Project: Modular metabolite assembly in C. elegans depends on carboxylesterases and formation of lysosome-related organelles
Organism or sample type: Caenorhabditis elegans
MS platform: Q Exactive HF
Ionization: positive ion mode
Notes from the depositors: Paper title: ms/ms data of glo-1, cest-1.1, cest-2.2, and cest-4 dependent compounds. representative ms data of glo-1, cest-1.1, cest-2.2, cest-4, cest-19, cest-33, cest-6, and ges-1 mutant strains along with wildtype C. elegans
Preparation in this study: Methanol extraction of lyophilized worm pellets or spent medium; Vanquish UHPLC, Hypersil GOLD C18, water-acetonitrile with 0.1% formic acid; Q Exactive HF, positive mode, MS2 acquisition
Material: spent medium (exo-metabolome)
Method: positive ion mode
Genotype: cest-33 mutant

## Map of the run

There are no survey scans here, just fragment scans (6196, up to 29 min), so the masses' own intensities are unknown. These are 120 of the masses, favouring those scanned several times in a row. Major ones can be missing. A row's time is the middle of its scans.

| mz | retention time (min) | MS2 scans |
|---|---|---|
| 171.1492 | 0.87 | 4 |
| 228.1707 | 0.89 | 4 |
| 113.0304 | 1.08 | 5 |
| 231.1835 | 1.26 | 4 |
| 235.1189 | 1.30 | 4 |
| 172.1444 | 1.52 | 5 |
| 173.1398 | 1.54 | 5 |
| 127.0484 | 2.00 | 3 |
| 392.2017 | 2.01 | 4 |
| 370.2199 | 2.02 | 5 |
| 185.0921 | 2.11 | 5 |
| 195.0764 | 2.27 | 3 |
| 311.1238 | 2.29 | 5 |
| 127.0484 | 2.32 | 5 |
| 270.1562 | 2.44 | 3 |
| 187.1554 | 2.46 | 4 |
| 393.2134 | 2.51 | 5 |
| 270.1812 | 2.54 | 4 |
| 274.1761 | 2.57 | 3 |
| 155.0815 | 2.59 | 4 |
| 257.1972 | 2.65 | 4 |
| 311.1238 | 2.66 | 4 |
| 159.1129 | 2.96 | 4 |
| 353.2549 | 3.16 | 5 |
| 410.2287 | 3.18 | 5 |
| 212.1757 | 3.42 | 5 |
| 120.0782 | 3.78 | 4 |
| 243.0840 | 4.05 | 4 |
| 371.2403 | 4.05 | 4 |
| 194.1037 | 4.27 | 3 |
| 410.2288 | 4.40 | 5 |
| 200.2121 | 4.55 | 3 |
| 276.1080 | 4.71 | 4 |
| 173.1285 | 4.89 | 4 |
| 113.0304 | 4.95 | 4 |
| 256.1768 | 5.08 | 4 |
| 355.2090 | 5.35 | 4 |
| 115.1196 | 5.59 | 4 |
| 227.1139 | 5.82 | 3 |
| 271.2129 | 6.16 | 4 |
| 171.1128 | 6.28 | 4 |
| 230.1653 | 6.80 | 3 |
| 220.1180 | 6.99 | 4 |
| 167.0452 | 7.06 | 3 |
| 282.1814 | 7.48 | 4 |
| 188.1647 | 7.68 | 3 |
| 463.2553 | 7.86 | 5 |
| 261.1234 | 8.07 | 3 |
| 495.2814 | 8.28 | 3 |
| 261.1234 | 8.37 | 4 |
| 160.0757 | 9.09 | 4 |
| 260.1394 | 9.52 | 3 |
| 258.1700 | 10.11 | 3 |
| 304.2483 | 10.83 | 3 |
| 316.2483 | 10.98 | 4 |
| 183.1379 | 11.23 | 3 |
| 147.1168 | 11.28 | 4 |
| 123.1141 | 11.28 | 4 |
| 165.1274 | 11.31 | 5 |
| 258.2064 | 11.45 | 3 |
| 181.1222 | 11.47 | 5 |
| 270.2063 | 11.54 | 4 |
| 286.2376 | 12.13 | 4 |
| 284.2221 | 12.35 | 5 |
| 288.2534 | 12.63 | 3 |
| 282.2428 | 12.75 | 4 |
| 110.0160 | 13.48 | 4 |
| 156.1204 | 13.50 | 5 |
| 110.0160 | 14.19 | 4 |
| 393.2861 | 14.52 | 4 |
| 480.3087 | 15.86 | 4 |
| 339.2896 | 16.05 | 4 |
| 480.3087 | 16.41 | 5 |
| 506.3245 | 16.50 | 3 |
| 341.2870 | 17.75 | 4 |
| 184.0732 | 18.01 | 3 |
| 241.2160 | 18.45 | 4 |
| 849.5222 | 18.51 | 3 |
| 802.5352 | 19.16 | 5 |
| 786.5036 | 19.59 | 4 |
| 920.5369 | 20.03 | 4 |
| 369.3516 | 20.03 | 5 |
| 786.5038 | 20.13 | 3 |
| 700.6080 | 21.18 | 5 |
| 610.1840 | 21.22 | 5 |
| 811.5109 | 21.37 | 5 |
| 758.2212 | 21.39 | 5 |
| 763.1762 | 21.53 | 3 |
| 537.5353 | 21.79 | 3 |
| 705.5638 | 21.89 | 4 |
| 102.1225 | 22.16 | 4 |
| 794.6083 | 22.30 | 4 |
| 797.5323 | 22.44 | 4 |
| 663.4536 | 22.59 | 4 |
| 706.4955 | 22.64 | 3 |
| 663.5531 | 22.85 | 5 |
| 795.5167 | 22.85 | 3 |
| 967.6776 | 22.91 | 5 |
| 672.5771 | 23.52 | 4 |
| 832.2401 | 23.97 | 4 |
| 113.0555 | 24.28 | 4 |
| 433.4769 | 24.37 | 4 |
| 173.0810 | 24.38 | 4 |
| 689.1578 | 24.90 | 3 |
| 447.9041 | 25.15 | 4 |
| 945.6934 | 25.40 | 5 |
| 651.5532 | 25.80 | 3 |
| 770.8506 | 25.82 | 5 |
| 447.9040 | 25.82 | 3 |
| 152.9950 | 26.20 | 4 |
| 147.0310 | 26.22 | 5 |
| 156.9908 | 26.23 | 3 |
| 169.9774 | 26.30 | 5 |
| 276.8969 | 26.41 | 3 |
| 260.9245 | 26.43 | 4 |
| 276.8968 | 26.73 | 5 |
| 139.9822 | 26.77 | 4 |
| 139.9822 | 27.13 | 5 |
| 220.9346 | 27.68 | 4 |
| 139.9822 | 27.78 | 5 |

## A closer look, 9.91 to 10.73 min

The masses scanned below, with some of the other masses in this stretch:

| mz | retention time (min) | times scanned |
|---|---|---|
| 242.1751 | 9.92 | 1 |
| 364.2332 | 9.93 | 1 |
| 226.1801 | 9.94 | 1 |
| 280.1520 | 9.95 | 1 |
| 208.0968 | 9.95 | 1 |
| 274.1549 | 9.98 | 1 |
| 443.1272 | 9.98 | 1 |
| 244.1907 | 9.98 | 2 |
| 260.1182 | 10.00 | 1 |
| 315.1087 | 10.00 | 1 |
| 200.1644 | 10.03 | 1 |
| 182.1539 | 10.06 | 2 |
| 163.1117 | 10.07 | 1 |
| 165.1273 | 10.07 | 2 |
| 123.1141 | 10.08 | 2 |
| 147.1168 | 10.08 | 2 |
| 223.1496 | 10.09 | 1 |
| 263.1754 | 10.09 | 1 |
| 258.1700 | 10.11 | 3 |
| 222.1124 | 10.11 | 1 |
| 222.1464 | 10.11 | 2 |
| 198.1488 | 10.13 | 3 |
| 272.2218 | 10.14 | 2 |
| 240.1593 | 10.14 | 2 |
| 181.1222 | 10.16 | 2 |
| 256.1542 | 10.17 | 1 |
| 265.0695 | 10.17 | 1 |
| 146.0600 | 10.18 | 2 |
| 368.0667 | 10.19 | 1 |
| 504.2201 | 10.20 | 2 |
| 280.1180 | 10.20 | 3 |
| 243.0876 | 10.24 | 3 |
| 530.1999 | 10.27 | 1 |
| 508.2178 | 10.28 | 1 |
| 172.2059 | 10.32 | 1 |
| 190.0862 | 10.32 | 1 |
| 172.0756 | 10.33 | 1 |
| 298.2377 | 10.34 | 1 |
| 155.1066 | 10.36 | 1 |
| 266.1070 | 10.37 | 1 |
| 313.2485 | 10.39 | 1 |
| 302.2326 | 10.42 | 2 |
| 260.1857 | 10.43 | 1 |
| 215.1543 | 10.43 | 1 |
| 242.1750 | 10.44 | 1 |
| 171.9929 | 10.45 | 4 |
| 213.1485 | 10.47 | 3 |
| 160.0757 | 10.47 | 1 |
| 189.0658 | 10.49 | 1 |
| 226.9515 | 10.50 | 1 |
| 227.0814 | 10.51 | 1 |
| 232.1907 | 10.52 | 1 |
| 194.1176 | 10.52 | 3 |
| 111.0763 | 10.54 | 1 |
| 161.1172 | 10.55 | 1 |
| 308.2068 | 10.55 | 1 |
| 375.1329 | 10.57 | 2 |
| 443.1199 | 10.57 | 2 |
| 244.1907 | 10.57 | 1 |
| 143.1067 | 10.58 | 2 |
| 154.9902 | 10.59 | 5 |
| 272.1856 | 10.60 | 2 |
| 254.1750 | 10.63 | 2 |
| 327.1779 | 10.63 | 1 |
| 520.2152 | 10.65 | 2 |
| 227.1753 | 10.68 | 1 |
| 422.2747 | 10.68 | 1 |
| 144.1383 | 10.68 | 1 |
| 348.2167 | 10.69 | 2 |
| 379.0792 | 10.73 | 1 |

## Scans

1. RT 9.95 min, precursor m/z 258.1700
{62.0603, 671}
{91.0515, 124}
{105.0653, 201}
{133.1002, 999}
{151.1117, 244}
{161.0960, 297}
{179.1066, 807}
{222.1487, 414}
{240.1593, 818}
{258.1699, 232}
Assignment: Tentatively the lipid NAE 11:2;O2 (C13H23NO4, [M+H]+).
Peak formulas, by exact mass: 62.0603 C2H8NO+; 133.1002 C10H13+; 151.1117 C10H15O+; 161.0960 C11H13O+; 179.1066 C11H15O2+; 222.1487 C13H20NO2+ (loss of 2 H2O); 240.1593 C13H22NO3+ (loss of H2O); 258.1699 precursor

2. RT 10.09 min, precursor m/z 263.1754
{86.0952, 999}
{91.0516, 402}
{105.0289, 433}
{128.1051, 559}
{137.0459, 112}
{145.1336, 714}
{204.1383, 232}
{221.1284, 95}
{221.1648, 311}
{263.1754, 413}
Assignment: Precursor loses C2H2O to 221.1648.

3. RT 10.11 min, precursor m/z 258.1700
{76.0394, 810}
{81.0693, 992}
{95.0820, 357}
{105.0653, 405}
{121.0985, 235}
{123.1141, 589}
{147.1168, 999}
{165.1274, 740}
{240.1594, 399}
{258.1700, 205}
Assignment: Ion formula C13H24NO4+; adduct and structure open. Likely class: Carboxylic acids and derivatives.
Peak formulas, by exact mass: 76.0394 C2H6NO2+; 81.0693 C6H9+; 147.1168 C11H15+; 165.1274 C11H17O+ (loss of C2H7NO3); 240.1594 C13H22NO3+ (loss of H2O); 258.1700 precursor

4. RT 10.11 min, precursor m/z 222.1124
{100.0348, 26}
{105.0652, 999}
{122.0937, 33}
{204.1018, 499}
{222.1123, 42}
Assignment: Tentative composition C12H16NO3+. The call may need more than this one scan.

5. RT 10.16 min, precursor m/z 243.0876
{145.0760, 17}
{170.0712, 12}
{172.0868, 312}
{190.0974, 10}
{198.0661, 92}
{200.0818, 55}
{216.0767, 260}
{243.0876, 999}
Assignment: Putatively lumichrome (C12H10N4O2, [M+H]+): Cc1cc2nc3[nH]c(=O)[nH]c(=O)c3nc2cc1C.
Peak formulas, by exact mass: 172.0868 C10H10N3+ (loss of C2HNO2); 198.0661 C11H8N3O+ (loss of CH3NO); 200.0818 C11H10N3O+ (loss of HNCO); 216.0767 C11H10N3O2+ (loss of HCN); 243.0876 precursor

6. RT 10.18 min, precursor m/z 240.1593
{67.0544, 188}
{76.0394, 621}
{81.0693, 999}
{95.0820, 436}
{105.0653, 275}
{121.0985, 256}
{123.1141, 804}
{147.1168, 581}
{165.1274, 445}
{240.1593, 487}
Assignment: This mass peaks at the same time as that of scan 1, and the two masses fit one molecule, C13H23NO4, as [M+H]+ there and [M+H-H2O]+ here. So this ion is probably C13H22NO3+.
Peak formulas, by exact mass: 67.0544 C5H7+; 76.0394 C2H6NO2+; 81.0693 C6H9+; 147.1168 C11H15+ (loss of C2H7NO3); 165.1274 C11H17O+ (loss of C2H5NO2); 240.1593 precursor

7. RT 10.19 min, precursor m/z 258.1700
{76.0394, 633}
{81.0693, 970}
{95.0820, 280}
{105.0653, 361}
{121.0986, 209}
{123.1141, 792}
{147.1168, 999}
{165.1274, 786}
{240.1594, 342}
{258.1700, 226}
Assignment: Ion formula C13H24NO4+; adduct and structure open.
Peak formulas, by exact mass: 76.0394 C2H6NO2+; 81.0693 C6H9+; 147.1168 C11H15+; 165.1274 C11H17O+ (loss of C2H7NO3); 240.1594 C13H22NO3+ (loss of H2O); 258.1700 precursor

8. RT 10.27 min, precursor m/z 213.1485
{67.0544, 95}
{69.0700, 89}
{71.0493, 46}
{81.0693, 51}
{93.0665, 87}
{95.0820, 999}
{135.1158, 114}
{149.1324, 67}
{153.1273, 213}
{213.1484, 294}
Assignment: Ion formula C12H21O3+; adduct and structure open. Some main peaks are unassigned, so the spectrum may be mixed.

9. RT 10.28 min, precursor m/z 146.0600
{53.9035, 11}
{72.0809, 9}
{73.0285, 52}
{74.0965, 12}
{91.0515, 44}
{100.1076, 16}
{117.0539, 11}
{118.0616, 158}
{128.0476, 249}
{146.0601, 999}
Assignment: Tentative composition C9H8NO+. The call may need more than this one scan.

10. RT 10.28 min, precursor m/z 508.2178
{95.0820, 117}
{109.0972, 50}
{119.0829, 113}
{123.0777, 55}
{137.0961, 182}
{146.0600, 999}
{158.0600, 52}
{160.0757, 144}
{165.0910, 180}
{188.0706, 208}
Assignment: Tentative composition C25H34NO10+.
Peak formulas, by exact mass: 137.0961 C9H13O+; 158.0600 C10H8NO+; 160.0757 C10H10NO+; 165.0910 C10H13O2+; 188.0706 C11H10NO2+

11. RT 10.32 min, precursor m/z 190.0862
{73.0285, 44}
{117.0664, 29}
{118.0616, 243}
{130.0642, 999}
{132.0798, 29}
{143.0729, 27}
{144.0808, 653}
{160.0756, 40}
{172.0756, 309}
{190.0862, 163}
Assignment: Likely formula C11H11NO2 ([M+H]+, ion C11H12NO2+).
Peak formulas, by exact mass: 73.0285 C3H5O2+; 130.0642 C9H8N+ (loss of C2H4O2); 144.0808 C10H10N+ (loss of CH2O2); 160.0756 C10H10NO+ (loss of CH2O); 172.0756 C11H10NO+ (loss of H2O); 190.0862 precursor
Structure candidates for C11H11NO2 [M+H]+, most likely first: 2-hydroxy-3-(1H-indol-3-yl)propanal, O=CC(O)Cc1c[nH]c2ccccc12 0.13; 2-hydroxy-3-(1H-indol-2-yl)propanal, O=CC(O)Cc1cc2ccccc2[nH]1 0.05; none of these 0.82

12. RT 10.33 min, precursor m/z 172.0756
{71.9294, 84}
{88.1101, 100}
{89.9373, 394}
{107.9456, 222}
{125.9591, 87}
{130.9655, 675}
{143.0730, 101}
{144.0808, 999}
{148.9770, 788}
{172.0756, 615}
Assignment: Ion formula C11H10NO+; adduct and structure open. This ion alone may not settle the call.

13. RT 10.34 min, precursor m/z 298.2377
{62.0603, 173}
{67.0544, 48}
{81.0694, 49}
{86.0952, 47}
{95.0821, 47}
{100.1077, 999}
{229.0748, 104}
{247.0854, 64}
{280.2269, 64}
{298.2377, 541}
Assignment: Tentative composition C17H32NO3+. Some main peaks are unassigned, so the spectrum may be mixed.

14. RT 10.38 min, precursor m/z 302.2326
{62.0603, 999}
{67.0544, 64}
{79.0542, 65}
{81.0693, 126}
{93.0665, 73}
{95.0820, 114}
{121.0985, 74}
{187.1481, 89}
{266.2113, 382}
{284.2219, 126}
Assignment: Likely formula C16H31NO4 ([M+H]+, ion C16H32NO4+).
Peak formulas, by exact mass: 62.0603 C2H8NO+; 67.0544 C5H7+; 79.0542 C6H7+; 81.0693 C6H9+; 187.1481 C14H19+; 266.2113 C16H28NO2+ (loss of 2 H2O); 284.2219 C16H30NO3+ (loss of H2O)

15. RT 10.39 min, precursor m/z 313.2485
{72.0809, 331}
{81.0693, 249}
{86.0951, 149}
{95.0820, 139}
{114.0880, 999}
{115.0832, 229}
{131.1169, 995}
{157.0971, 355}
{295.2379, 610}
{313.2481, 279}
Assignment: Likely formula C17H32N2O3 ([M+H]+, ion C17H33N2O3+).
Peak formulas, by exact mass: 72.0809 C4H10N+; 81.0693 C6H9+; 86.0951 C5H12N+; 131.1169 C6H15N2O+; 157.0971 C7H13N2O2+; 313.2481 precursor

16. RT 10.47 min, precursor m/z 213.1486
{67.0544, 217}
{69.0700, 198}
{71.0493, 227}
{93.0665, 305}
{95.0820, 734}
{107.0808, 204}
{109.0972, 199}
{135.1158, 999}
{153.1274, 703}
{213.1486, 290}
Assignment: Ion formula C12H21O3+; adduct and structure open.
Peak formulas, by exact mass: 67.0544 C5H7+; 69.0700 C5H9+; 71.0493 C4H7O+; 135.1158 C10H15+ (loss of C2H6O3); 153.1274 C10H17O+ (loss of C2H4O2); 213.1486 precursor

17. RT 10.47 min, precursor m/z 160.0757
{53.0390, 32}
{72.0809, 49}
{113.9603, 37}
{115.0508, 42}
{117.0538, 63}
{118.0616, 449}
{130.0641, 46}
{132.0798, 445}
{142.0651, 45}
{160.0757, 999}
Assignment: Tentative composition C10H10NO+. The call may need more than this one scan.

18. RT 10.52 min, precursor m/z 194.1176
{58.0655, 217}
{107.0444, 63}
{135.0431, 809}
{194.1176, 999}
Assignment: Tentatively (4-carboxyphenyl)methyl-trimethylazanium, C[N+](C)(C)Cc1ccc(C(=O)O)cc1 (C11H16NO2, [M]+).
Peak formulas, by exact mass: 58.0655 C3H8N+; 135.0431 C8H7O2+ (loss of C3H9N); 194.1176 precursor
Structure candidates for C11H16NO2 [M]+, most likely first: (4-carboxyphenyl)methyl-trimethylazanium, C[N+](C)(C)Cc1ccc(C(=O)O)cc1 0.58; (3-carboxyphenyl)methyl-trimethylazanium, C[N+](C)(C)Cc1cccc(C(=O)O)c1 0.06; none of these 0.36

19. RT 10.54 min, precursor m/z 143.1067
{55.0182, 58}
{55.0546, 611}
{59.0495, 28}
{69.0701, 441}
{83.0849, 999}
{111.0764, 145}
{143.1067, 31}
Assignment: Ion formula C8H15O2+; adduct and structure open.
Peak formulas, by exact mass: 55.0182 C3H3O+ (loss of C5H12O); 55.0546 C4H7+ (loss of C4H8O2); 69.0701 C5H9+ (loss of C3H6O2); 83.0849 C6H11+ (loss of C2H4O2); 143.1067 precursor

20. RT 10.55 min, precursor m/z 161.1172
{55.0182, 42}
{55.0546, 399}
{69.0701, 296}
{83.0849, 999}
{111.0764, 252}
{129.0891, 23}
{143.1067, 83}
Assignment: Likely formula C8H16O3 ([M+H]+, ion C8H17O3+).
Peak formulas, by exact mass: 55.0182 C3H3O+; 55.0546 C4H7+; 69.0701 C5H9+ (loss of C3H8O3); 83.0849 C6H11+ (loss of C2H6O3); 143.1067 C8H15O2+ (loss of H2O)

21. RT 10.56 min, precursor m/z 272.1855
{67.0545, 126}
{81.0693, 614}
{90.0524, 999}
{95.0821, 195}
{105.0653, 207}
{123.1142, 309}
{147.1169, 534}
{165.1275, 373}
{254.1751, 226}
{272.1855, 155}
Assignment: Tentative composition C14H26NO4+. The call may need more than this one scan. Some main peaks are unassigned, so the spectrum may be mixed.

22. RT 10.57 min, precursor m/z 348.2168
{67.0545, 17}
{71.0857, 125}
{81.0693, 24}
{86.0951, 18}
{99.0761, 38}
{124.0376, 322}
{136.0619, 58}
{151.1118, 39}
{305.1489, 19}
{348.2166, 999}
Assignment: By mass alone: 81.0693 C6H9+, 71.0857 C5H11+, 67.0545 C5H7+.

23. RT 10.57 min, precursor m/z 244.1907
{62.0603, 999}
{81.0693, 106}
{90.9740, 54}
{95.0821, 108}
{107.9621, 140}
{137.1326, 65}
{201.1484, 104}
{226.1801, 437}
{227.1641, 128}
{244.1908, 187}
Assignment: Likely formula C13H25NO3 ([M+H]+, ion C13H26NO3+). Likely class: Organonitrogen compounds.
Peak formulas, by exact mass: 62.0603 C2H8NO+; 81.0693 C6H9+; 137.1326 C10H17+; 201.1484 C11H21O3+ (loss of C2H5N); 226.1801 C13H24NO2+ (loss of H2O); 227.1641 C13H23O3+ (loss of NH3); 244.1908 precursor
Structure candidates for C13H25NO3 [M+H]+, most likely first: CC(=O)CCCCCCCCC(=O)NCCO (in silico) 0.13; none of these 0.87

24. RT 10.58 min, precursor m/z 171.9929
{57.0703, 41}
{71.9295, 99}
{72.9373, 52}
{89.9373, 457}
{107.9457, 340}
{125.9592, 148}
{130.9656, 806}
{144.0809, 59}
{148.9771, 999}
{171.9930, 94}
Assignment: Likely inorganic or metal-containing ion.

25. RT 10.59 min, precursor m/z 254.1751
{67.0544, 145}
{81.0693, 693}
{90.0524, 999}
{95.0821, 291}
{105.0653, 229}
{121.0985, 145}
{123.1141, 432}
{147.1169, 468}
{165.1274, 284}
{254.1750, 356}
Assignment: Ion formula C14H24NO3+; adduct and structure open. This ion alone may not settle the call. Some main peaks are unassigned, so the spectrum may be mixed.

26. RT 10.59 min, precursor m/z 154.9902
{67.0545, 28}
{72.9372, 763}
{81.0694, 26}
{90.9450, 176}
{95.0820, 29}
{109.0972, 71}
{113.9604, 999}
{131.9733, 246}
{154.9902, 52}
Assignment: Likely inorganic or metal-containing ion.

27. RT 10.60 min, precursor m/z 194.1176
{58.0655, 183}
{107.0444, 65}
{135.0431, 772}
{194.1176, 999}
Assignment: Tentatively (4-carboxyphenyl)methyl-trimethylazanium, C[N+](C)(C)Cc1ccc(C(=O)O)cc1 (C11H16NO2, [M]+).
Peak formulas, by exact mass: 58.0655 C3H8N+; 135.0431 C8H7O2+ (loss of C3H9N); 194.1176 precursor
Structure candidates for C11H16NO2 [M]+, most likely first: (4-carboxyphenyl)methyl-trimethylazanium, C[N+](C)(C)Cc1ccc(C(=O)O)cc1 0.58; (3-carboxyphenyl)methyl-trimethylazanium, C[N+](C)(C)Cc1cccc(C(=O)O)c1 0.06; none of these 0.36

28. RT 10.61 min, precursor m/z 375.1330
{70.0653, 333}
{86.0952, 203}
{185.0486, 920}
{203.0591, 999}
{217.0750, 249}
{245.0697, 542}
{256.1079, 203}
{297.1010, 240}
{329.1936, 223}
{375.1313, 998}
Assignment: Likely metal adduct ion.

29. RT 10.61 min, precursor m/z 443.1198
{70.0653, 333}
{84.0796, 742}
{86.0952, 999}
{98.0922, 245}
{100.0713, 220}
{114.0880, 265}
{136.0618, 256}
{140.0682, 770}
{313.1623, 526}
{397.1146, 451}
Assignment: By mass alone: 136.0618 C5H6N5+, 70.0653 C4H8N+. Commonly read as 136.0618 (protonated adenine), 70.0653 (proline immonium), though other structures fit.

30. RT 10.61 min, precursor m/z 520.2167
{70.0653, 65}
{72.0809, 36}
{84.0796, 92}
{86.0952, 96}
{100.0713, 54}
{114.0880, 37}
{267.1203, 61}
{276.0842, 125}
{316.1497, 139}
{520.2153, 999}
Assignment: Tentative composition C25H31N5NaO6+.
Peak formulas, by exact mass: 70.0653 C4H8N+; 72.0809 C4H10N+; 84.0796 C5H10N+; 86.0952 C5H12N+; 316.1497 C13H22N3O6+; 520.2153 precursor

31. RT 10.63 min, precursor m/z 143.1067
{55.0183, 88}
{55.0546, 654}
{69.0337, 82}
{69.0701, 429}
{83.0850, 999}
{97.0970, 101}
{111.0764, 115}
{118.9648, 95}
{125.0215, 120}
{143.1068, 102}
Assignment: Elutes with scan 20, and the two masses fit one molecule, C8H16O3, as [M+H]+ there and [M+H-H2O]+ here. So this ion is probably C8H15O2+.
Peak formulas, by exact mass: 55.0183 C3H3O+ (loss of C5H12O); 55.0546 C4H7+ (loss of C4H8O2); 69.0337 C4H5O+ (loss of C4H10O); 69.0701 C5H9+ (loss of C3H6O2); 83.0850 C6H11+ (loss of C2H4O2); 143.1068 precursor

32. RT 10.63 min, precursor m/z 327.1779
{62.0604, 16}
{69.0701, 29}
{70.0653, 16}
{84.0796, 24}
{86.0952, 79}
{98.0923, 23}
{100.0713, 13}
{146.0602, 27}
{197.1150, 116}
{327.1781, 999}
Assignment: By mass alone: 70.0653 C4H8N+, 69.0701 C5H9+.

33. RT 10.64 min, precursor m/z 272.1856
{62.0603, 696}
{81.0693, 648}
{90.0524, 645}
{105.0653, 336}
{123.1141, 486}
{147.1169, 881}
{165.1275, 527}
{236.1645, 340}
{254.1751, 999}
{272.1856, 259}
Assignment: Ion formula C14H26NO4+; adduct and structure open. This scan alone may not settle the call.
Peak formulas, by exact mass: 62.0603 C2H8NO+; 81.0693 C6H9+; 147.1169 C11H15+; 165.1275 C11H17O+; 236.1645 C14H22NO2+ (loss of 2 H2O); 254.1751 C14H24NO3+ (loss of H2O); 272.1856 precursor

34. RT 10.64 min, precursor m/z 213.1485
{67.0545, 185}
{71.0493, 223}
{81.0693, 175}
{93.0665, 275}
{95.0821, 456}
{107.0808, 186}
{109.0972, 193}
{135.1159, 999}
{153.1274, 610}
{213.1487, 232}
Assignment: Ion formula C12H21O3+; adduct and structure open.
Peak formulas, by exact mass: 67.0545 C5H7+; 71.0493 C4H7O+; 81.0693 C6H9+; 135.1159 C10H15+ (loss of C2H6O3); 153.1274 C10H17O+ (loss of C2H4O2); 213.1487 precursor

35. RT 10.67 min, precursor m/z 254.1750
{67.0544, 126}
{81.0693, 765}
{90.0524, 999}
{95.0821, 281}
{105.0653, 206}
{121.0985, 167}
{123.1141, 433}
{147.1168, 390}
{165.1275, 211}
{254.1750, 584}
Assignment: Ion formula C14H24NO3+; adduct and structure open. This ion alone may not settle the call.

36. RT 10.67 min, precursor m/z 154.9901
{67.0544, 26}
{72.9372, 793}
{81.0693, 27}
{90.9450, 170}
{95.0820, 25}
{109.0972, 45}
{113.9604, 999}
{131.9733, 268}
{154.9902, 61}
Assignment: Likely inorganic or metal-containing ion.

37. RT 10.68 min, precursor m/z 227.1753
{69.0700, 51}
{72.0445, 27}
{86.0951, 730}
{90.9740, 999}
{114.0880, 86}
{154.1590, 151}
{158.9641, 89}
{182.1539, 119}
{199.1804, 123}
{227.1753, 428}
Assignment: Likely formula C12H22N2O2 ([M+H]+, ion C12H23N2O2+). This scan alone may not settle the call.
Peak formulas, by exact mass: 69.0700 C5H9+; 86.0951 C5H12N+; 154.1590 C10H20N+ (loss of C2H3NO2); 182.1539 C11H20NO+ (loss of CH3NO); 199.1804 C11H23N2O+ (loss of CO); 227.1753 precursor
Structure candidates for C12H22N2O2 [M+H]+, most likely first: Cyclo(L-leucyl-leucyl), CC(C)CC1NC(=O)C(CC(C)C)NC1=O 0.10; none of these 0.90

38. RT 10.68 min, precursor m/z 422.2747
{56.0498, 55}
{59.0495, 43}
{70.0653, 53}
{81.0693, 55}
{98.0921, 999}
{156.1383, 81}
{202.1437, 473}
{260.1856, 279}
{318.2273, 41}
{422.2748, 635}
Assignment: By mass alone: 81.0693 C6H9+, 70.0653 C4H8N+.

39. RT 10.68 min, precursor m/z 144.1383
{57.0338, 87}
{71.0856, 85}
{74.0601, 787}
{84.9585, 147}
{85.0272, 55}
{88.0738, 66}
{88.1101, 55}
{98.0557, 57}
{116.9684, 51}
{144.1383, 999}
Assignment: Likely formula C8H17NO ([M+H]+, ion C8H18NO+).
Peak formulas, by exact mass: 57.0338 C3H5O+ (loss of C5H13N); 71.0856 C5H11+ (loss of C3H7NO); 74.0601 C3H8NO+ (loss of C5H10); 144.1383 precursor
Structure candidates for C8H17NO [M+H]+, most likely first: N-pentylpropanamide, CCCCCNC(=O)CC 0.10; none of these 0.90

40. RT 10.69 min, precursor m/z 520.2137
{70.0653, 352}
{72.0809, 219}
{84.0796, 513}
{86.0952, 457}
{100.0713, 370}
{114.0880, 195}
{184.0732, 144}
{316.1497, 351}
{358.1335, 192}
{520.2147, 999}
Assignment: By mass alone: 72.0809 C4H10N+, 70.0653 C4H8N+. Commonly read as 70.0653 (proline immonium), though other structures fit.

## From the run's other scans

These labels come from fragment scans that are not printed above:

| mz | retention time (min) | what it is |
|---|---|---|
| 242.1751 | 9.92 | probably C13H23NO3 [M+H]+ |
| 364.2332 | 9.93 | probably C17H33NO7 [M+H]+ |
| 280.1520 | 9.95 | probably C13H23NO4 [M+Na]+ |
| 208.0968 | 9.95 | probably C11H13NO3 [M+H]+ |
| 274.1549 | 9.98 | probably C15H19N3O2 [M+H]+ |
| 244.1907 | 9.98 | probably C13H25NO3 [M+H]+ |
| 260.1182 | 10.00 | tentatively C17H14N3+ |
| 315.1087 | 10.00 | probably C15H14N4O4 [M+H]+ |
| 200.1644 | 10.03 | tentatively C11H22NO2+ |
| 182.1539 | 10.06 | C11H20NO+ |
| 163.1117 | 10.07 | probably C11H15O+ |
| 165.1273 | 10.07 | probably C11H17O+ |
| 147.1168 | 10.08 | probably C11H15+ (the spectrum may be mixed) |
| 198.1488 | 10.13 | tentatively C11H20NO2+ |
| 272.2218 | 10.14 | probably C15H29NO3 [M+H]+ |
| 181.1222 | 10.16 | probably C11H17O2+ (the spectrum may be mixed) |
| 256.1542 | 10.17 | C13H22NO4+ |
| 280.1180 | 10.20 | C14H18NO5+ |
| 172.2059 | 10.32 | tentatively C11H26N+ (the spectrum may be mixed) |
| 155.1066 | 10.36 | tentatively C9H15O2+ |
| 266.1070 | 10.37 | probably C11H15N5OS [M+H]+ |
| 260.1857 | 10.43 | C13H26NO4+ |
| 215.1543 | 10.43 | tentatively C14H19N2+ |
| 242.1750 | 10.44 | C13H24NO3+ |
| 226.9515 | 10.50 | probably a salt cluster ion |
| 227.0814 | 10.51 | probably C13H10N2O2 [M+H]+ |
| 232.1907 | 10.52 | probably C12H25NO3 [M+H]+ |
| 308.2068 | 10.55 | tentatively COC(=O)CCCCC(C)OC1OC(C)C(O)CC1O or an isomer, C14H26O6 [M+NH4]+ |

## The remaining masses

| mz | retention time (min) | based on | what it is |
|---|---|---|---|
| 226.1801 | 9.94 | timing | probably [M+H-H2O]+ of the molecule that gives 244.1907 (C13H25NO3) |
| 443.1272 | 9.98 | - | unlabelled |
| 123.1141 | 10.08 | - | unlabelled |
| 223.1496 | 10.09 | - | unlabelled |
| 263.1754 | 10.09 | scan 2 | unlabelled |
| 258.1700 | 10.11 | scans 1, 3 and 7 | tentatively NAE 11:2;O2, C13H23NO4 [M+H]+ |
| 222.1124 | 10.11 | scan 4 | tentatively C12H16NO3+ |
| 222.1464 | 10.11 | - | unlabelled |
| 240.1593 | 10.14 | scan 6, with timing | probably [M+H-H2O]+ of the molecule that gives 258.1700 (tentatively NAE 11:2;O2) |
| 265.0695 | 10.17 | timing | probably [M+Na]+ of the molecule that gives 243.0876 (putatively lumichrome) |
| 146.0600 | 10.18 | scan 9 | tentatively C9H8NO+ |
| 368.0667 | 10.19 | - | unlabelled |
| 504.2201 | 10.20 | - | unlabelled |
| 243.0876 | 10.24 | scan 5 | putatively lumichrome, C12H10N4O2 [M+H]+ |
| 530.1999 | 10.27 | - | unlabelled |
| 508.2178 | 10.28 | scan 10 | tentatively C25H34NO10+ |
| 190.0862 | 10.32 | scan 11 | probably C11H11NO2 [M+H]+ |
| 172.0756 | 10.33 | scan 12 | probably C11H10NO+ |
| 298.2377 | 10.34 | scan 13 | tentatively C17H32NO3+ (the spectrum may be mixed) |
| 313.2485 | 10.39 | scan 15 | probably C17H32N2O3 [M+H]+ |
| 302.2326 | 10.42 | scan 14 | probably C16H31NO4 [M+H]+ |
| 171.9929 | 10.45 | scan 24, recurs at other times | probably an inorganic or metal-containing ion (perhaps background, or a peak's tail) |
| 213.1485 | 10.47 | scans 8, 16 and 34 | probably C12H21O3+ (the spectrum may be mixed) |
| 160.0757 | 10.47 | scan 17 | tentatively C10H10NO+ |
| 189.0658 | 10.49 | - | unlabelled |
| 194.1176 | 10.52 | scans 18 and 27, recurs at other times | tentatively (4-carboxyphenyl)methyl-trimethylazanium, C11H16NO2 [M]+, usually a lab contaminant (perhaps background, or a peak's tail) |
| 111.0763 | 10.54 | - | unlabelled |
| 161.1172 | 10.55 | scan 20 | probably C8H16O3 [M+H]+ |
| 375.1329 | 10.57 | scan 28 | probably a metal adduct ion |
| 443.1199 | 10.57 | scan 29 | unlabelled |
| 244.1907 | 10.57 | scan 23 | probably C13H25NO3 [M+H]+ |
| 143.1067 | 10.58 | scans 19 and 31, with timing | probably [M+H-H2O]+ of the molecule that gives 161.1172 (C8H16O3) |
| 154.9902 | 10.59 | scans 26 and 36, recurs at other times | probably an inorganic or metal-containing ion (perhaps background, or a peak's tail) |
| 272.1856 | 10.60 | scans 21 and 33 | tentatively C14H26NO4+ (the spectrum may be mixed) |
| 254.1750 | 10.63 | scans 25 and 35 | probably C14H24NO3+ (the spectrum may be mixed) |
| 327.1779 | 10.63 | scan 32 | unlabelled |
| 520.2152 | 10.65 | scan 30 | tentatively C25H31N5NaO6+ |
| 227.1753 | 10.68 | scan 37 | probably C12H22N2O2 [M+H]+ |
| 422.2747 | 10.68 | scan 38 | unlabelled |
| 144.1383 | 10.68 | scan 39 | probably C8H17NO [M+H]+ |
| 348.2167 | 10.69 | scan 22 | unlabelled |
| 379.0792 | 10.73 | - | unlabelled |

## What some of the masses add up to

- At 9.98 min, 2 masses probably come from one molecule, C13H25NO3: 244.1907 [M+H]+ and 226.1801 [M+H-H2O]+.
- At 10.11 min, 2 masses probably come from one molecule, tentatively NAE 11:2;O2 (C13H23NO4): 258.1700 [M+H]+ and 240.1593 [M+H-H2O]+.
- At 10.24 min, 2 masses probably come from one molecule, putatively lumichrome (C12H10N4O2): 243.0876 [M+H]+ and 265.0695 [M+Na]+.
- At 10.55 min, 2 masses probably come from one molecule, C8H16O3: 161.1172 [M+H]+ and 143.1067 [M+H-H2O]+.